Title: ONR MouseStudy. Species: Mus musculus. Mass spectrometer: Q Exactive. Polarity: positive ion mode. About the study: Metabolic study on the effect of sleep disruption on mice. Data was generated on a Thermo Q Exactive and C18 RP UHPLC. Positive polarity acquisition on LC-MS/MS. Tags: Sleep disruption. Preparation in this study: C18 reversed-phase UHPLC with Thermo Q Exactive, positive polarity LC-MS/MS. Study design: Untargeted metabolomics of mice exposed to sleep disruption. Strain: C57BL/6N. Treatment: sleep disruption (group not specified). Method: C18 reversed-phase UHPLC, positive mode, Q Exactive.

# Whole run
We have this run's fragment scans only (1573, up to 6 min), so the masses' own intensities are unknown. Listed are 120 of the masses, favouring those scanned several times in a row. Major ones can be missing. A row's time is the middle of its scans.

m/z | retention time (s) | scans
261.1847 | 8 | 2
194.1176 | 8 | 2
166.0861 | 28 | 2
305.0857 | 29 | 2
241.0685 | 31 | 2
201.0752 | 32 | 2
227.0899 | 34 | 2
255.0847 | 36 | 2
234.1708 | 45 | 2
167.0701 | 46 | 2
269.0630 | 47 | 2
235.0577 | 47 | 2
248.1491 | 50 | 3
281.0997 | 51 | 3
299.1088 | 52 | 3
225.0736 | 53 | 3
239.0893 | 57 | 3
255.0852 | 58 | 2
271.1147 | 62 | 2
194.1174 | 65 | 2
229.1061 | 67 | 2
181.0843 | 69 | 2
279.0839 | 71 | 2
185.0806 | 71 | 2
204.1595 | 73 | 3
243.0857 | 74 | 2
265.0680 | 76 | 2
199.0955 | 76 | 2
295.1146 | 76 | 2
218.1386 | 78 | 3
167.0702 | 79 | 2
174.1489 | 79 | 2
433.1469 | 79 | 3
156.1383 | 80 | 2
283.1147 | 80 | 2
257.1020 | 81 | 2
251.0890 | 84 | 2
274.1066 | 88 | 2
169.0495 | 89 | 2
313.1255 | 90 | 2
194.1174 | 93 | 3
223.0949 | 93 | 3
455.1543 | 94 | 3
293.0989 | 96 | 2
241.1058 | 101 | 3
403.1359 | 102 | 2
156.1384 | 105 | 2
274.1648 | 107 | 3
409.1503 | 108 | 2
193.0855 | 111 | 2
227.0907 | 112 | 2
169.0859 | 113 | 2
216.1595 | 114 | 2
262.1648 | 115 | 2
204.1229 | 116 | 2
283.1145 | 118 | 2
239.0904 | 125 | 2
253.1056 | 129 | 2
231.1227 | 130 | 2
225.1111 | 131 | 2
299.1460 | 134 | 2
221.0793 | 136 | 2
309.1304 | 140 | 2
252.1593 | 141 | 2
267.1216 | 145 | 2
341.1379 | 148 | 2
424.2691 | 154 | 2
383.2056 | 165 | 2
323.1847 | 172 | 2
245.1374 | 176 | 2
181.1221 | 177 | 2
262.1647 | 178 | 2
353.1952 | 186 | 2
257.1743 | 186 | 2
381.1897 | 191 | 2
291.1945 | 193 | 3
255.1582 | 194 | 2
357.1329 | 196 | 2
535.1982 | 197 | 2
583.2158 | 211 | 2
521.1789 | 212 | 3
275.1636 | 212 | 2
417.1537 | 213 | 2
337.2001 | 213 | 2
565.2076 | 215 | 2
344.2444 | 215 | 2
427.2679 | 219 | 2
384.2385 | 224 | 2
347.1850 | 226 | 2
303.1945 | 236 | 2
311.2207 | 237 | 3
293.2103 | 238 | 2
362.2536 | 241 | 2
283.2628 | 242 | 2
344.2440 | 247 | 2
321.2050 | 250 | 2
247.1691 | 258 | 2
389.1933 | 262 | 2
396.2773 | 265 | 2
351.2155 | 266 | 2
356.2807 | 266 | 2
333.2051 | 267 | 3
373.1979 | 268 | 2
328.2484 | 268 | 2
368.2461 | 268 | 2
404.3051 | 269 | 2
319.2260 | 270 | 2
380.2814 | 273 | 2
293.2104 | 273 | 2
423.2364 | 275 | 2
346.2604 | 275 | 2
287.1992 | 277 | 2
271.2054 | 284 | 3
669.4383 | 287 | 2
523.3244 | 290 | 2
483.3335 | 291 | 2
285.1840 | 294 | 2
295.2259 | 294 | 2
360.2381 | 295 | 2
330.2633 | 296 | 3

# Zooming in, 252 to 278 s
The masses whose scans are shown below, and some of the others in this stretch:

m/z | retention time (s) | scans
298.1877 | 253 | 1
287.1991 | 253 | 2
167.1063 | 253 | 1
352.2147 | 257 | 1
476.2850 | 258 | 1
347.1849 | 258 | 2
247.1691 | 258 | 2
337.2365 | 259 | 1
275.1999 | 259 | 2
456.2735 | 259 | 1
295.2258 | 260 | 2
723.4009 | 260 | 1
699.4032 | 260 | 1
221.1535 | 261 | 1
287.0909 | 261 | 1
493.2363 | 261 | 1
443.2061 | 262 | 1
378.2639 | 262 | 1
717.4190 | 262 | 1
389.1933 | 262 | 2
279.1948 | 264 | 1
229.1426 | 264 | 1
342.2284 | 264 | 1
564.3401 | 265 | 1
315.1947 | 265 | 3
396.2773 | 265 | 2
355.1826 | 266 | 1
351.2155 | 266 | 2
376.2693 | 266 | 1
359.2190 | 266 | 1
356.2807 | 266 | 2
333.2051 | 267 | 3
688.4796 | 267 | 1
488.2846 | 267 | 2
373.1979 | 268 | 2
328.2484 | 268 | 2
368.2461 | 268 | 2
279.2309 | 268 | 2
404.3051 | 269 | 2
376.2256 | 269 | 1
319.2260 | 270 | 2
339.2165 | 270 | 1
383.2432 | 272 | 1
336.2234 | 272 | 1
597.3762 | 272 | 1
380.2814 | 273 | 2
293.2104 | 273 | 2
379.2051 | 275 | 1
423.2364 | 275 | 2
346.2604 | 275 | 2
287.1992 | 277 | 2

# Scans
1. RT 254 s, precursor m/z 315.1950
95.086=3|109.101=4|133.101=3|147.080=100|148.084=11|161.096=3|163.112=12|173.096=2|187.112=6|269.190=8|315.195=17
Ion formula C20H27O3+; adduct and structure open. (p = 1.00).
Peaks:
- 109.101: C8H13+
- 147.080: C10H11O+ (loss of C10H16O2)
- 163.112: C11H15O+ (loss of C9H12O2)
- 187.112: C13H15O+ (loss of C7H12O2)
- 269.190: C19H25O+ (loss of CH2O2)
- 315.195: C20H27O3+ (precursor)

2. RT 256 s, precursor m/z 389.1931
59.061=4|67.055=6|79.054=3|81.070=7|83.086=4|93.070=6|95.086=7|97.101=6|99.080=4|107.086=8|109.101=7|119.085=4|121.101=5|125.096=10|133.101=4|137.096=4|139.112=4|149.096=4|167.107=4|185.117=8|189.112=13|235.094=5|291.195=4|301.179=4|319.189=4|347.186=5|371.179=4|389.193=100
Likely formula C20H30O6 ([M+Na]+, ion C20H30NaO6+). (p = 0.76).
Peaks:
- 67.055: C5H7+
- 79.054: C6H7+
- 81.070: C6H9+
- 83.086: C6H11+
- 93.070: C7H9+
- 95.086: C7H11+
- 97.101: C7H13+
- 99.080: C6H11O+
- 107.086: C8H11+
- 109.101: C8H13+
- 119.085: C9H11+
- 125.096: C8H13O+
- 137.096: C9H13O+
- 139.112: C9H15O+
- 149.096: C10H13O+
- 167.107: C10H15O2+
- 185.117: C10H17O3+
- 189.112: C9H17O4+
- 235.094: C11H16NaO4+ (loss of C9H14O2)
- 347.186: C20H27O5+
- 389.193: C20H30NaO6+ (precursor)

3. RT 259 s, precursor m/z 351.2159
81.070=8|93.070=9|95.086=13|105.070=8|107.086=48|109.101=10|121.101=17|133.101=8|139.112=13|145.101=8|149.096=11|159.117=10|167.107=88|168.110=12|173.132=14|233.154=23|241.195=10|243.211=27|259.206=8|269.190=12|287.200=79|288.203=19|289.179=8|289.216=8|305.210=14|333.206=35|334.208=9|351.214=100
Ion formula C20H31O5+; adduct and structure open. (p = 1.00).
Peaks:
- 81.070: C6H9+
- 93.070: C7H9+
- 95.086: C7H11+
- 105.070: C8H9+
- 107.086: C8H11+
- 109.101: C8H13+
- 139.112: C9H15O+
- 145.101: C11H13+
- 149.096: C10H13O+
- 159.117: C12H15+ (loss of C8H16O5)
- 167.107: C10H15O2+ (loss of C10H16O3)
- 173.132: C13H17+ (loss of C7H14O5)
- 233.154: C15H21O2+ (loss of C5H10O3)
- 241.195: C18H25+ (loss of C2H6O5)
- 243.211: C18H27+ (loss of C2H4O5)
- 259.206: C18H27O+ (loss of C2H4O4)
- 269.190: C19H25O+
- 287.200: C19H27O2+ (loss of CH2O2 + H2O)
- 289.179: C18H25O3+ (loss of C2H6O2)
- 289.216: C19H29O2+ (loss of CH2O3)
- 305.210: C19H29O3+ (loss of CH2O2)
- 333.206: C20H29O4+ (loss of H2O)
- 351.214: C20H31O5+ (precursor)

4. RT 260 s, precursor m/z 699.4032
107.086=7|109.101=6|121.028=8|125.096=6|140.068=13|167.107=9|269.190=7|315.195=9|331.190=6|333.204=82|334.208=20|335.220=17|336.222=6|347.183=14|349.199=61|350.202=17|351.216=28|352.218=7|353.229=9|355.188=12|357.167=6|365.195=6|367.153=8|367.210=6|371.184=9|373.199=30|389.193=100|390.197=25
By mass alone: 109.101 C8H13+, 107.086 C8H11+.

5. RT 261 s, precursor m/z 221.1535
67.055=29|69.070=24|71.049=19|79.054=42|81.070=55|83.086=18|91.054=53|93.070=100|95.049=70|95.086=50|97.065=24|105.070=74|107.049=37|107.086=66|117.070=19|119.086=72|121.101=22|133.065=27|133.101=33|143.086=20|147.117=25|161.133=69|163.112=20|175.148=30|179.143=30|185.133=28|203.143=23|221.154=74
Ion formula C14H21O2+; adduct and structure open. (p = 1.00).
Peaks:
- 67.055: C5H7+ (loss of C9H14O2)
- 69.070: C5H9+ (loss of C9H12O2)
- 71.049: C4H7O+ (loss of C10H14O)
- 79.054: C6H7+ (loss of C8H14O2)
- 81.070: C6H9+ (loss of C8H12O2)
- 83.086: C6H11+ (loss of C8H10O2)
- 91.054: C7H7+ (loss of C7H14O2)
- 93.070: C7H9+ (loss of C7H12O2)
- 95.049: C6H7O+ (loss of C8H14O)
- 95.086: C7H11+ (loss of C7H10O2)
- 97.065: C6H9O+ (loss of C8H12O)
- 105.070: C8H9+ (loss of C6H12O2)
- 107.049: C7H7O+ (loss of C7H14O)
- 107.086: C8H11+ (loss of C6H10O2)
- 117.070: C9H9+ (loss of C5H12O2)
- 119.086: C9H11+ (loss of C5H10O2)
- 133.065: C9H9O+ (loss of C5H12O)
- 143.086: C11H11+
- 147.117: C11H15+ (loss of C3H6O2)
- 161.133: C12H17+ (loss of C2H4O2)
- 163.112: C11H15O+ (loss of C3H6O)
- 175.148: C13H19+ (loss of CH2O2)
- 179.143: C12H19O+ (loss of C2H2O)
- 185.133: C14H17+ (loss of 2 H2O)
- 203.143: C14H19O+ (loss of H2O)
- 221.154: C14H21O2+ (precursor)

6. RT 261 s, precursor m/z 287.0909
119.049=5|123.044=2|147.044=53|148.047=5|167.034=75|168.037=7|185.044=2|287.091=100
[M+H]+ of Sakuranetin (C16H14O5); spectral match. COc1cc(O)c2c(c1)OC(c1ccc(O)cc1)CC2=O.
Peaks:
- 119.049: C8H7O+ (loss of C8H8O4)
- 123.044: C7H7O2+ (loss of C9H8O3)
- 147.044: C9H7O2+ (loss of C7H8O3)
- 167.034: C8H7O4+ (loss of C8H8O)
- 287.091: C16H15O5+ (precursor)

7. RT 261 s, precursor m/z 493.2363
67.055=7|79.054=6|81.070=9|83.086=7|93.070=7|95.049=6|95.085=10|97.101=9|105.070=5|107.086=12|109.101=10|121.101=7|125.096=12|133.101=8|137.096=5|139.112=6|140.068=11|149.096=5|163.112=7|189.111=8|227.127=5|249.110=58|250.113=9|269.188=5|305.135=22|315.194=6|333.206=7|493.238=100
Likely formula C24H38O9 ([M+Na]+, ion C24H38NaO9+). (p = 0.81).
Peaks:
- 67.055: C5H7+
- 79.054: C6H7+
- 81.070: C6H9+
- 83.086: C6H11+
- 93.070: C7H9+
- 95.049: C6H7O+
- 95.085: C7H11+
- 97.101: C7H13+
- 105.070: C8H9+
- 107.086: C8H11+
- 109.101: C8H13+
- 125.096: C8H13O+
- 137.096: C9H13O+
- 139.112: C9H15O+
- 149.096: C10H13O+
- 163.112: C11H15O+
- 189.111: C9H17O4+
- 249.110: C12H18NaO4+
- 305.135: C15H22NaO5+ (loss of C9H16O4)
- 493.238: C24H38NaO9+ (precursor)

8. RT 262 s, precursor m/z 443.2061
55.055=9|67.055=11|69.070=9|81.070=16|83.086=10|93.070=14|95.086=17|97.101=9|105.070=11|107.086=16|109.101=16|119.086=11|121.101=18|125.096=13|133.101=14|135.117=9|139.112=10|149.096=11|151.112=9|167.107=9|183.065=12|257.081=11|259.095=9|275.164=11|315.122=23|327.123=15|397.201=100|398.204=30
Mass differences fit CH2O2 to 397.201. By mass alone: 135.117 C10H15+, 119.086 C9H11+, 109.101 C8H13+, 107.086 C8H11+, 105.070 C8H9+, 97.101 C7H13+, 95.086 C7H11+, 93.070 C7H9+, 83.086 C6H11+, 81.070 C6H9+, 69.070 C5H9+, 67.055 C5H7+, 55.055 C4H7+.

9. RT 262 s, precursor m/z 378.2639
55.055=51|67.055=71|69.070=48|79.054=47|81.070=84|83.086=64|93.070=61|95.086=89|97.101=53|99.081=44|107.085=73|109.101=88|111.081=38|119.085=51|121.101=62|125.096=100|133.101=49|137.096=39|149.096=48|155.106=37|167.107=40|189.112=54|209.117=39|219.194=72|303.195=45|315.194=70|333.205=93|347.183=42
Ion formula probably C22H36NO4+. (p = 0.84).
Peaks:
- 55.055: C4H7+
- 67.055: C5H7+
- 69.070: C5H9+
- 79.054: C6H7+
- 81.070: C6H9+
- 83.086: C6H11+
- 93.070: C7H9+
- 95.086: C7H11+
- 97.101: C7H13+
- 99.081: C6H11O+
- 107.085: C8H11+
- 109.101: C8H13+
- 111.081: C7H11O+
- 119.085: C9H11+
- 125.096: C8H13O+
- 137.096: C9H13O+
- 149.096: C10H13O+
- 155.106: C9H15O2+
- 167.107: C10H15O2+
- 189.112: C9H17O4+ (loss of C13H19N)
- 209.117: C12H17O3+ (loss of C10H19NO)
- 219.194: C12H27O3+ (loss of C10H9NO)
- 303.195: C19H27O3+ (loss of C3H9NO)
- 315.194: C20H27O3+
- 333.205: C20H29O4+ (loss of C2H7N)

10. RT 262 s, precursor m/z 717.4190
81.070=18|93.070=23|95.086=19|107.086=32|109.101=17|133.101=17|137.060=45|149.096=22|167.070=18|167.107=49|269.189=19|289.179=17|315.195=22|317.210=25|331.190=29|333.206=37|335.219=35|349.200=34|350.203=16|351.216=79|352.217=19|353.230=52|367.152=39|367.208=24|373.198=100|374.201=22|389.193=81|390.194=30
Ion formula probably C40H61O11+. (p = 0.59).
Peaks:
- 81.070: C6H9+
- 93.070: C7H9+
- 95.086: C7H11+
- 107.086: C8H11+
- 109.101: C8H13+
- 137.060: C8H9O2+
- 149.096: C10H13O+
- 167.070: C9H11O3+
- 167.107: C10H15O2+
- 269.189: C19H25O+
- 289.179: C18H25O3+
- 315.195: C20H27O3+
- 317.210: C20H29O3+
- 331.190: C20H27O4+
- 333.206: C20H29O4+
- 349.200: C20H29O5+
- 351.216: C20H31O5+
- 353.230: C20H33O5+
- 367.152: C22H23O5+
- 367.208: C27H27O+
- 373.198: C22H29O5+

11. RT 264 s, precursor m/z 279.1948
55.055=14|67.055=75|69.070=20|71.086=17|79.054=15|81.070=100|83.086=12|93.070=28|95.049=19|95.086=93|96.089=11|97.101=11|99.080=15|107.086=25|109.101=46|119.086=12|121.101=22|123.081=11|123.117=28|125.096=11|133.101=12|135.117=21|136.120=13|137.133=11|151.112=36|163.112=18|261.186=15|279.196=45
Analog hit: FA 17:2;O | [M+H-H2O]+ | delta +13.9793 | +O -H2. That gives C17H27O3+. Likely change: CH2 oxidized to a carbonyl. The formula is firmer than the structure.
Peaks:
- 55.055: C4H7+
- 67.055: C5H7+
- 69.070: C5H9+
- 71.086: C5H11+
- 79.054: C6H7+
- 81.070: C6H9+ (loss of C11H18O3)
- 83.086: C6H11+ (loss of C11H16O3)
- 93.070: C7H9+ (loss of C10H18O3)
- 95.049: C6H7O+ (loss of C11H20O2)
- 95.086: C7H11+ (loss of C10H16O3)
- 97.101: C7H13+ (loss of C10H14O3)
- 99.080: C6H11O+ (loss of C11H16O2)
- 107.086: C8H11+ (loss of C9H16O3)
- 109.101: C8H13+ (loss of C9H14O3)
- 119.086: C9H11+ (loss of C8H16O3)
- 123.081: C8H11O+ (loss of C9H16O2)
- 123.117: C9H15+ (loss of C8H12O3)
- 135.117: C10H15+ (loss of C7H12O3)
- 137.133: C10H17+ (loss of C7H10O3)
- 151.112: C10H15O+ (loss of C7H12O2)
- 163.112: C11H15O+ (loss of C6H12O2)
- 279.196: C17H27O3+ (precursor)

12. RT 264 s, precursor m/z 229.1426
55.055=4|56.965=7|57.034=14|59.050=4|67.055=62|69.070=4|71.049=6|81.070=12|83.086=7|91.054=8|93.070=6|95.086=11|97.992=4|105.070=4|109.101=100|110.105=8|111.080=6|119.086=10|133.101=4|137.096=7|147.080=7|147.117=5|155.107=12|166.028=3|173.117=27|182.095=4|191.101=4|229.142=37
Likely formula C12H20O4 ([M+H]+, ion C12H21O4+). (p = 0.94).
Peaks:
- 57.034: C3H5O+ (loss of C9H16O3)
- 59.050: C3H7O+ (loss of C9H14O3)
- 67.055: C5H7+ (loss of C7H14O4)
- 71.049: C4H7O+ (loss of C8H14O3)
- 81.070: C6H9+ (loss of C6H12O4)
- 83.086: C6H11+ (loss of C6H10O4)
- 91.054: C7H7+
- 93.070: C7H9+ (loss of C5H12O4)
- 95.086: C7H11+ (loss of C5H10O4)
- 105.070: C8H9+
- 109.101: C8H13+ (loss of C4H8O4)
- 111.080: C7H11O+ (loss of C5H10O3)
- 119.086: C9H11+
- 137.096: C9H13O+ (loss of C3H8O3)
- 147.080: C10H11O+
- 147.117: C11H15+
- 155.107: C9H15O2+ (loss of C3H6O2)
- 173.117: C9H17O3+ (loss of C3H4O)
- 229.142: C12H21O4+ (precursor)

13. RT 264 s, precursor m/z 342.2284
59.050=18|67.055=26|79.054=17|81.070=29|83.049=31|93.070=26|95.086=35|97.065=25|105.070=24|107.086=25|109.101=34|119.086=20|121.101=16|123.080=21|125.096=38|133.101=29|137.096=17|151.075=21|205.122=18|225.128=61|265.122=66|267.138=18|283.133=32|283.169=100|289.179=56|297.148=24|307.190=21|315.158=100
Mass differences fit H2O + NH3 to 307.190. By mass alone: 119.086 C9H11+, 109.101 C8H13+, 107.086 C8H11+, 105.070 C8H9+, 95.086 C7H11+, 93.070 C7H9+, 81.070 C6H9+, 79.054 C6H7+, 67.055 C5H7+, 59.050 C3H7O+.

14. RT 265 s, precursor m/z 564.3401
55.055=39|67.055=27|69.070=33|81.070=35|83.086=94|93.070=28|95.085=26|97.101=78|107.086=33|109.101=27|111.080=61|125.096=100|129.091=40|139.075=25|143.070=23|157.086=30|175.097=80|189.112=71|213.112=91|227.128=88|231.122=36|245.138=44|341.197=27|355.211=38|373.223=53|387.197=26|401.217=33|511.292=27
Likely formula C27H46O11 ([M+NH4]+, ion C27H50NO11+). (p = 0.94).
Peaks:
- 55.055: C4H7+
- 67.055: C5H7+
- 69.070: C5H9+
- 81.070: C6H9+
- 83.086: C6H11+
- 93.070: C7H9+
- 95.085: C7H11+
- 97.101: C7H13+
- 107.086: C8H11+
- 109.101: C8H13+
- 111.080: C7H11O+
- 125.096: C8H13O+
- 129.091: C7H13O2+
- 139.075: C8H11O2+
- 143.070: C7H11O3+
- 157.086: C8H13O3+
- 175.097: C8H15O4+
- 189.112: C9H17O4+
- 213.112: C11H17O4+
- 227.128: C12H19O4+
- 231.122: C11H19O5+
- 245.138: C12H21O5+
- 341.197: C18H29O6+
- 355.211: C19H31O6+
- 373.223: C19H33O7+ (loss of C8H17NO4)
- 401.217: C20H33O8+ (loss of C7H17NO3)
- 511.292: C27H43O9+ (loss of 2 H2O + NH3)

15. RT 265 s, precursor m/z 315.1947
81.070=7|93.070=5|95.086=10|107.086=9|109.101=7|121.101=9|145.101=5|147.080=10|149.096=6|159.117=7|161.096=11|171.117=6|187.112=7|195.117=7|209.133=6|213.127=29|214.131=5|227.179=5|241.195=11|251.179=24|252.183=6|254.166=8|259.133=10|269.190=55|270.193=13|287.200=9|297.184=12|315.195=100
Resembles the [M+H-H2O]+ spectrum of 7-hydroxy-1,4a-dimethyl-9-oxo-7-propan-2-yl-2,3,4,4b,5,6,10,10a-octahydrophenanthrene-1-carboxylic acid (CC(C)C1(O)C=C2C(=O)CC3C(C)(C(=O)O)CCCC3(C)C2CC1, m/z 317.2111); the precursor differs by -H2. That gives C20H27O3+. Treat the relationship as a lead only.
Peaks:
- 81.070: C6H9+
- 93.070: C7H9+
- 95.086: C7H11+
- 107.086: C8H11+
- 109.101: C8H13+
- 145.101: C11H13+ (loss of C9H14O3)
- 147.080: C10H11O+ (loss of C10H16O2)
- 149.096: C10H13O+ (loss of C10H14O2)
- 159.117: C12H15+ (loss of C8H12O3)
- 161.096: C11H13O+ (loss of C9H14O2)
- 171.117: C13H15+ (loss of C7H12O3)
- 187.112: C13H15O+ (loss of C7H12O2)
- 195.117: C15H15+ (loss of C5H12O3)
- 209.133: C16H17+ (loss of C4H10O3)
- 213.127: C15H17O+ (loss of C5H10O2)
- 227.179: C17H23+ (loss of C3H4O3)
- 241.195: C18H25+ (loss of C2H2O3)
- 251.179: C19H23+ (loss of CH2O2 + H2O)
- 259.133: C16H19O3+ (loss of C4H8)
- 269.190: C19H25O+ (loss of CH2O2)
- 297.184: C20H25O2+ (loss of H2O)
- 315.195: C20H27O3+ (precursor)

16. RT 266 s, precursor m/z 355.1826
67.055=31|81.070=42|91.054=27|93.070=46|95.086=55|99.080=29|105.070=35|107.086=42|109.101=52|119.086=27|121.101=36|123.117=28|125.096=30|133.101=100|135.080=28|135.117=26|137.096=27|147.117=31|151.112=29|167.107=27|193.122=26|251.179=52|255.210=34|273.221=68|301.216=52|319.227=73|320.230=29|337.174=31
Mass differences fit H2O to 337.174. By mass alone: 147.117 C11H15+, 135.117 C10H15+, 123.117 C9H15+, 119.086 C9H11+, 109.101 C8H13+, 107.086 C8H11+, 105.070 C8H9+, 95.086 C7H11+, 93.070 C7H9+, 91.054 C7H7+, 81.070 C6H9+, 67.055 C5H7+.

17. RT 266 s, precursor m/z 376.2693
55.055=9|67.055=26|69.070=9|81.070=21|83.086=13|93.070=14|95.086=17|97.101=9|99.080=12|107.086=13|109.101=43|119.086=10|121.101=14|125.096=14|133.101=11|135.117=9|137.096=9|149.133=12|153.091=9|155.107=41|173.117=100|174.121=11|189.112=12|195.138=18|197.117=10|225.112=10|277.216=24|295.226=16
Likely formula C19H34O6 ([M+NH4]+, ion C19H38NO6+). (p = 0.94).
Peaks:
- 55.055: C4H7+
- 67.055: C5H7+
- 69.070: C5H9+
- 81.070: C6H9+
- 83.086: C6H11+
- 93.070: C7H9+
- 95.086: C7H11+
- 97.101: C7H13+
- 99.080: C6H11O+
- 107.086: C8H11+
- 109.101: C8H13+
- 119.086: C9H11+
- 125.096: C8H13O+
- 135.117: C10H15+
- 137.096: C9H13O+
- 149.133: C11H17+
- 153.091: C9H13O2+
- 155.107: C9H15O2+
- 173.117: C9H17O3+
- 189.112: C9H17O4+ (loss of C10H21NO2)
- 195.138: C12H19O2+
- 197.117: C11H17O3+
- 277.216: C18H29O2+
- 295.226: C18H31O3+

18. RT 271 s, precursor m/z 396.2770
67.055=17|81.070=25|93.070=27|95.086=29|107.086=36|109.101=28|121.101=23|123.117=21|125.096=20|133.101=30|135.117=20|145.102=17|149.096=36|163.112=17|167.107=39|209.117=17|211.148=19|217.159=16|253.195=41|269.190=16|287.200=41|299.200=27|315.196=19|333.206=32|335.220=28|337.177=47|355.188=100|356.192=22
Likely formula C22H34O5 ([M+NH4]+, ion C22H38NO5+). A better scan would help confirm this. (p = 0.73).
Chance of each structure for C22H34O5 [M+NH4]+:
- 0.05 CC(=O)OCC1=CC(=O)CC2C1(C)CCC(C)C2(C)CCC(C)CC(=O)O
- 0.04 Pleuromutilin, C=CC1(C)CC(OC(=O)CO)C2(C)C(C)CCC3(CCC(=O)C32)C(C)C1O
- 0.03 CC(=O)OCC1(O)CC23CCC4C(C)(C(=O)O)CCCC4(C)C2CCC1C3
- 0.88 not listed
Peaks:
- 67.055: C5H7+
- 81.070: C6H9+
- 93.070: C7H9+
- 95.086: C7H11+
- 107.086: C8H11+
- 109.101: C8H13+
- 123.117: C9H15+
- 125.096: C8H13O+
- 135.117: C10H15+
- 145.102: C11H13+
- 149.096: C10H13O+
- 163.112: C11H15O+
- 167.107: C10H15O2+
- 209.117: C12H17O3+ (loss of C10H21NO2)
- 211.148: C16H19+
- 217.159: C15H21O+ (loss of C7H17NO4)
- 253.195: C19H25+
- 269.190: C19H25O+
- 287.200: C19H27O2+
- 299.200: C20H27O2+
- 315.196: C20H27O3+
- 333.206: C20H29O4+
- 335.220: C20H31O4+ (loss of C2H7NO)

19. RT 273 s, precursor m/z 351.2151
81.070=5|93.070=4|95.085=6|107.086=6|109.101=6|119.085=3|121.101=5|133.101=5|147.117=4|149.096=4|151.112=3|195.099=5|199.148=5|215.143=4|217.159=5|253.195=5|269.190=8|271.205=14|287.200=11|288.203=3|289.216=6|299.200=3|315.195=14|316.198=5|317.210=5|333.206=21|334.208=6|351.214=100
Ion formula C20H31O5+; adduct and structure open. (p = 0.98).
Peaks:
- 81.070: C6H9+
- 93.070: C7H9+
- 95.085: C7H11+
- 107.086: C8H11+
- 109.101: C8H13+
- 119.085: C9H11+
- 147.117: C11H15+
- 149.096: C10H13O+
- 151.112: C10H15O+
- 199.148: C15H19+ (loss of C5H12O5)
- 215.143: C15H19O+ (loss of C5H12O4)
- 217.159: C15H21O+ (loss of C5H10O4)
- 253.195: C19H25+
- 269.190: C19H25O+
- 271.205: C19H27O+ (loss of CH4O4)
- 287.200: C19H27O2+ (loss of CH2O2 + H2O)
- 289.216: C19H29O2+ (loss of CH2O3)
- 315.195: C20H27O3+ (loss of 2 H2O)
- 333.206: C20H29O4+ (loss of H2O)
- 351.214: C20H31O5+ (precursor)

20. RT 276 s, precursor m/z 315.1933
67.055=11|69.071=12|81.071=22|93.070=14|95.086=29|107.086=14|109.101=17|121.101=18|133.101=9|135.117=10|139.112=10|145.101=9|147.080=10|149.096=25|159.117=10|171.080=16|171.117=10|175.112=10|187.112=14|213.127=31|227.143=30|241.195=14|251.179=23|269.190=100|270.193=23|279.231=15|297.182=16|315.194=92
Ion formula C20H27O3+; adduct and structure open. (p = 1.00). Class: Prenol lipids.
Peaks:
- 67.055: C5H7+
- 69.071: C5H9+
- 81.071: C6H9+
- 93.070: C7H9+
- 95.086: C7H11+
- 107.086: C8H11+
- 109.101: C8H13+
- 135.117: C10H15+ (loss of C10H12O3)
- 139.112: C9H15O+ (loss of C11H12O2)
- 145.101: C11H13+ (loss of C9H14O3)
- 147.080: C10H11O+ (loss of C10H16O2)
- 149.096: C10H13O+ (loss of C10H14O2)
- 159.117: C12H15+ (loss of C8H12O3)
- 171.080: C12H11O+ (loss of C8H16O2)
- 171.117: C13H15+ (loss of C7H12O3)
- 175.112: C12H15O+ (loss of C8H12O2)
- 187.112: C13H15O+ (loss of C7H12O2)
- 213.127: C15H17O+ (loss of C5H10O2)
- 227.143: C16H19O+ (loss of C4H8O2)
- 241.195: C18H25+ (loss of C2H2O3)
- 251.179: C19H23+ (loss of CH2O2 + H2O)
- 269.190: C19H25O+ (loss of CH2O2)
- 315.194: C20H27O3+ (precursor)

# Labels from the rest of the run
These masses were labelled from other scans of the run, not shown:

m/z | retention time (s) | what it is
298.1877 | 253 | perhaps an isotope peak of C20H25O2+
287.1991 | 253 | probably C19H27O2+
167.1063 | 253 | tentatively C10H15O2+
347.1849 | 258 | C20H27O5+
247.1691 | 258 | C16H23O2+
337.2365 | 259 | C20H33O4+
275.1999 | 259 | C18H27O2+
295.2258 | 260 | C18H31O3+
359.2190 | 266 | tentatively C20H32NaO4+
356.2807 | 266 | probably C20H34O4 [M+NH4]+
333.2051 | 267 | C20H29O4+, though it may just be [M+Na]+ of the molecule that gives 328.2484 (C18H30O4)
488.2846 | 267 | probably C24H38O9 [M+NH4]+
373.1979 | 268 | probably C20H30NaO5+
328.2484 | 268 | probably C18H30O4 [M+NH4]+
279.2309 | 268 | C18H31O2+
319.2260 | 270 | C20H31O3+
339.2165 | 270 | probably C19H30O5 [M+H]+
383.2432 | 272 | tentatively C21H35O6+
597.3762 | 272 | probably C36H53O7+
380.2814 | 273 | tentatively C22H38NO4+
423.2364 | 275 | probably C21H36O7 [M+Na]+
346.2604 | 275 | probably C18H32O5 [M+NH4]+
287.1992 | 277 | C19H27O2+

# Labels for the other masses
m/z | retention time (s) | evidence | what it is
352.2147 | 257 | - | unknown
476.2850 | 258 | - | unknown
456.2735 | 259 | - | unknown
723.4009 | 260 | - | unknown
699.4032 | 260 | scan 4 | unknown
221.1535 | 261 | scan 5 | C14H21O2+
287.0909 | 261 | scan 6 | putatively Sakuranetin, C16H14O5 [M+H]+
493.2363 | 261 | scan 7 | probably C24H38O9 [M+Na]+
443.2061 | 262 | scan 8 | unknown
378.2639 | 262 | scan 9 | tentatively C22H36NO4+
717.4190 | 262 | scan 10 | tentatively C40H61O11+
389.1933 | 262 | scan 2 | probably C20H30O6 [M+Na]+
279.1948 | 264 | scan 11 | C17H27O3+
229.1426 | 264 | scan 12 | probably C12H20O4 [M+H]+
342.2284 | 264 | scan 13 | unknown
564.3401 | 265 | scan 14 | probably C27H46O11 [M+NH4]+
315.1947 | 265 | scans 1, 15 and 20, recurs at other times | C20H27O3+ (perhaps background, or a peak's tail)
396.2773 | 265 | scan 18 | probably C22H34O5 [M+NH4]+
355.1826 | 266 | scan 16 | unknown
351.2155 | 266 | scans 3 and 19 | C20H31O5+
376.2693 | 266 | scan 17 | probably C19H34O6 [M+NH4]+
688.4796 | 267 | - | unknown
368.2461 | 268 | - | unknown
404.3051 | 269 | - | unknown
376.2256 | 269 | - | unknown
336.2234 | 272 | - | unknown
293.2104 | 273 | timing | probably [M+H-2H2O]+ of the molecule that gives 346.2604 (C18H32O5)
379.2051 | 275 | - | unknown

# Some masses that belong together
- At 275 s, 2 masses probably come from one molecule, C18H32O5: 346.2604 [M+NH4]+ and 293.2104 [M+H-2H2O]+.